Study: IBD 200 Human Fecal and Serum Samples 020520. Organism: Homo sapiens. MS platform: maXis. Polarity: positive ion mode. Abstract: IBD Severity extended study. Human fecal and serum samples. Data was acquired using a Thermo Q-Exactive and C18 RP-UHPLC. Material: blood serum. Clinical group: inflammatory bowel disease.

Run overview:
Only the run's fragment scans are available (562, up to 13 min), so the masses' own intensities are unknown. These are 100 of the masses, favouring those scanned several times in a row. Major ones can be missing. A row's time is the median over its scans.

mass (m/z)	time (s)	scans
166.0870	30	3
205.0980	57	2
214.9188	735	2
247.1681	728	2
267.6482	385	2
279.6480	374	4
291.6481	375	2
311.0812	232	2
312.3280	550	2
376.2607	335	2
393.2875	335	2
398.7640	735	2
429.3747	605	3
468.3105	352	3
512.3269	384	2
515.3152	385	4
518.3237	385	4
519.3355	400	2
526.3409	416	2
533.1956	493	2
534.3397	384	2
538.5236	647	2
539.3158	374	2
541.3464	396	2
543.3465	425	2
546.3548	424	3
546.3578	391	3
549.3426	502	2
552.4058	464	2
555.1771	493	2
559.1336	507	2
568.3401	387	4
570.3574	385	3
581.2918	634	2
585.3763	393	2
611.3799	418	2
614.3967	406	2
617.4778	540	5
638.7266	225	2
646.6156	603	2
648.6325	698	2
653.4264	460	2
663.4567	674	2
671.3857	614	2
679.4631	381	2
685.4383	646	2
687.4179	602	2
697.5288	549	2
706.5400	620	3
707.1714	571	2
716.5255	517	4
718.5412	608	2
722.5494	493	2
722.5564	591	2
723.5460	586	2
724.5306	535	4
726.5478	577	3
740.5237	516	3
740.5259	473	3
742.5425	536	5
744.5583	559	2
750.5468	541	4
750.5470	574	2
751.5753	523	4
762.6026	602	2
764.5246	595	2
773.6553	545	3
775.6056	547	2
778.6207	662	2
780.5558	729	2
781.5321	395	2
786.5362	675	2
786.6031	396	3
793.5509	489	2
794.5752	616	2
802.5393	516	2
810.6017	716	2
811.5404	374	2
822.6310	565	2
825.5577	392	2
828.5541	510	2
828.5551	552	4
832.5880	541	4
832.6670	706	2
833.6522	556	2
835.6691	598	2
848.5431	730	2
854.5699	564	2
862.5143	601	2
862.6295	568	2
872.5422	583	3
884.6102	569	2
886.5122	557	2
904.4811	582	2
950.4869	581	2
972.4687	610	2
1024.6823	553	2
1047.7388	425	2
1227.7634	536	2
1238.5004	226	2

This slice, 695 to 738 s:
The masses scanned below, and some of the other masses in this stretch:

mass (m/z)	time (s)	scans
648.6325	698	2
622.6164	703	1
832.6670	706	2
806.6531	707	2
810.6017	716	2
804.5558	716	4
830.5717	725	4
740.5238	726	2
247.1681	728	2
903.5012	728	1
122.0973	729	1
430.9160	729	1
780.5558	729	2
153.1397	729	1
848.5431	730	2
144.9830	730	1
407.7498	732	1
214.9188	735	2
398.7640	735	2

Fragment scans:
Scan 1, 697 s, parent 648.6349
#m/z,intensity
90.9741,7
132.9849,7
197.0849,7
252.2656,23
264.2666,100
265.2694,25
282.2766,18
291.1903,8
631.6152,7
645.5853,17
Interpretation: Tentative composition C42H82NO3+. A better scan would help confirm this.

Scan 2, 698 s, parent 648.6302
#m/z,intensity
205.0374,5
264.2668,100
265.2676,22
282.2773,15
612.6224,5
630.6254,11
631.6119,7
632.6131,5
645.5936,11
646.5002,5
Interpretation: Composition C42H82NO3+; not identified further. A better scan would help confirm this.

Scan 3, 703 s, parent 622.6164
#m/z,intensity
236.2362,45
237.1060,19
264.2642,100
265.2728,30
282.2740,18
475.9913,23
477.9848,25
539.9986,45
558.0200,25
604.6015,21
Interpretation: Tentative composition C40H80NO3+.

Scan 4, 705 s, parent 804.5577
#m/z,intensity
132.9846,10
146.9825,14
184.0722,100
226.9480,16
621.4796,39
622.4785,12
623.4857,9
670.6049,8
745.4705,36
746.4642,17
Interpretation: Composition C46H79NO8P+; not identified further.

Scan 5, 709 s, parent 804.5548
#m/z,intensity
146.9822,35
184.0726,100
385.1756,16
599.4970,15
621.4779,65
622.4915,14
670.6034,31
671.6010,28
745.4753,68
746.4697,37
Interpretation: Composition C44H80NNaO8P+; not identified further. (p = 0.98).
Peak formulas, by exact mass: 146.9822 C2H5NaO4P+; 385.1756 C17H31NaO6P+

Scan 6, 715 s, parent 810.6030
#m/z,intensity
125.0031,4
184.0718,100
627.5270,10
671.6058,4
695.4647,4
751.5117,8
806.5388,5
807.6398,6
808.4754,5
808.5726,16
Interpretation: Composition C46H85NO8P+; not identified further. A better scan would help confirm this.

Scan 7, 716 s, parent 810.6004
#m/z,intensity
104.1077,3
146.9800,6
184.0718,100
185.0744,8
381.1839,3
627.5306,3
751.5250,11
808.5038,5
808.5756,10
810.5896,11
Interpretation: Composition C44H86NNaO8P+; not identified further. (p = 0.95).
Peak formulas, by exact mass: 751.5250 C41H77NaO8P+

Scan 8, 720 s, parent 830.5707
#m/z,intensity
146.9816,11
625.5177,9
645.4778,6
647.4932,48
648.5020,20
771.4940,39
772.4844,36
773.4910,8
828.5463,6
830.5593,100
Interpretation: Likely the lipid PC O-38:6;O (C46H82NO8P, [M+Na]+). (p = 0.88).
Peak formulas, by exact mass: 146.9816 C2H5NaO4P+; 771.4940 C43H73NaO8P+; 830.5593 C46H82NNaO8P+ precursor

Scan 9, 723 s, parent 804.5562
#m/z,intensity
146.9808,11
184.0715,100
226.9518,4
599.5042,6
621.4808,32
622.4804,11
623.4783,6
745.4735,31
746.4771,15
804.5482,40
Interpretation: Tentative composition C46H79NO8P+. A better scan would help confirm this.

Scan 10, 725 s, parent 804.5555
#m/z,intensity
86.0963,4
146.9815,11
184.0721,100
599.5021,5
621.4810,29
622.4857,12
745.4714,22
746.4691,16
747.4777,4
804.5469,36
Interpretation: Tentative composition C46H79NO8P+. A better scan would help confirm this.

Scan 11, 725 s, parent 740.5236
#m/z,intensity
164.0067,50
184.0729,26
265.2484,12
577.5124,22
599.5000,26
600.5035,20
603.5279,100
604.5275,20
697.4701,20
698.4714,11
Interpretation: Tentative composition C41H75NO8P+. A better scan would help confirm this. (p = 0.73).
Peak formulas, by exact mass: 697.4701 C38H68NO8P+•

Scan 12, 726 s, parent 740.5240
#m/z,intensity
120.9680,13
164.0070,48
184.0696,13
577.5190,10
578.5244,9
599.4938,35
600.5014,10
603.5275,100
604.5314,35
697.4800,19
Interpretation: Tentative composition C41H75NO8P+. A better scan would help confirm this. (p = 0.75).
Peak formulas, by exact mass: 120.9680 C2H2O4P+; 577.5190 C37H69O4+; 599.4938 C38H65NO4+•; 600.5014 C38H66NO4+; 697.4800 C39H70O8P+

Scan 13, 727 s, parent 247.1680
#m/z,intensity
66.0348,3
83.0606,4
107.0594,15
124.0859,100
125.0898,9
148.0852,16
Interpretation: Tentative composition C12H19N6+. A better scan would help confirm this.

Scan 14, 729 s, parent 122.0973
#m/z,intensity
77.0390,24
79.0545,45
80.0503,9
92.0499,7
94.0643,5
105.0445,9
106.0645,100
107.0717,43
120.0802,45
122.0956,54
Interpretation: C8H12N+; most likely C8H11N as [M+H]+. No structure assigned. A better scan would help confirm this. (p = 0.81).
Peak formulas, by exact mass: 77.0390 C6H5+; 79.0545 C6H7+; 80.0503 C5H6N+; 92.0499 C6H6N+; 106.0645 C7H8N+; 122.0956 C8H12N+ precursor
Ranked candidates for C8H11N [M+H]+: 2,4,6-Trimethylpyridine, Cc1cc(C)nc(C)c1 (0.20); 2,4-Dimethylaniline, Cc1ccc(N)c(C)c1 (0.06); N,N-Dimethylaniline, CN(C)c1ccccc1 (0.03); not listed (0.71)

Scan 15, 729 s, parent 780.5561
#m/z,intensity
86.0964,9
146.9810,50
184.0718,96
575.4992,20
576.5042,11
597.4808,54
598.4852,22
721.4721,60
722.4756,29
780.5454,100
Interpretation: Composition C42H80NNaO8P+; not identified further. (p = 0.98).
Peak formulas, by exact mass: 86.0964 C5H12N+; 780.5454 C42H80NNaO8P+ precursor

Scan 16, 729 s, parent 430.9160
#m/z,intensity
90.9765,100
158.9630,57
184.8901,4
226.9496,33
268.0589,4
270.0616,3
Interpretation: Reads as salt cluster ion. (p = 0.84)

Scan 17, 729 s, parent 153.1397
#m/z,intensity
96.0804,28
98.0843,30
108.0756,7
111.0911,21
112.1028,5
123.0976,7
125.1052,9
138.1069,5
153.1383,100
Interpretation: Composition C9H17N2+; not identified further. A better scan would help confirm this. (p = 0.96).
Peak formulas, by exact mass: 96.0804 C6H10N+; 111.0911 C6H11N2+; 153.1383 C9H17N2+ precursor

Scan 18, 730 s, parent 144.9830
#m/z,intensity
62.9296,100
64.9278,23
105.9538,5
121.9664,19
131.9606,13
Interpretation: Reads as inorganic or metal-containing ion. (p = 0.80)

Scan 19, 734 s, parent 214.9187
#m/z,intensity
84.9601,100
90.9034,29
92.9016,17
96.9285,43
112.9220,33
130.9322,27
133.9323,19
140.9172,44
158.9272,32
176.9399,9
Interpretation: Reads as inorganic or metal-containing ion. (p = 0.80)

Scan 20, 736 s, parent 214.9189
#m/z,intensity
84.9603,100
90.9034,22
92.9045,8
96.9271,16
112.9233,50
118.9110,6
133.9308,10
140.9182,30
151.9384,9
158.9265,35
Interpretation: Reads as inorganic or metal-containing ion. (p = 0.80)

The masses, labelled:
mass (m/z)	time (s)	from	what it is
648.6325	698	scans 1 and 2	tentatively C42H82NO3+
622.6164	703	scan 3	tentatively C40H80NO3+
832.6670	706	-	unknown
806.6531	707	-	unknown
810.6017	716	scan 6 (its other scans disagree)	probably C46H85NO8P+
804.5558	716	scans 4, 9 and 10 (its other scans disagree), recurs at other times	probably C46H79NO8P+ (perhaps background, or a peak's tail)
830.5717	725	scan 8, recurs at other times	likely PC O-38:6;O, C46H82NO8P [M+Na]+ (perhaps background, or a peak's tail)
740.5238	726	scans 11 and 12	tentatively C41H75NO8P+
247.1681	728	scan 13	tentatively C12H19N6+
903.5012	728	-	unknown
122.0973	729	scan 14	probably C8H11N [M+H]+
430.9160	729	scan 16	probably a salt cluster ion
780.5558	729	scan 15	C42H80NNaO8P+
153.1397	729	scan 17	probably C9H17N2+
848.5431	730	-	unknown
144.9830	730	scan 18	probably an inorganic or metal-containing ion
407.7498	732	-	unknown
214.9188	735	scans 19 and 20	probably an inorganic or metal-containing ion
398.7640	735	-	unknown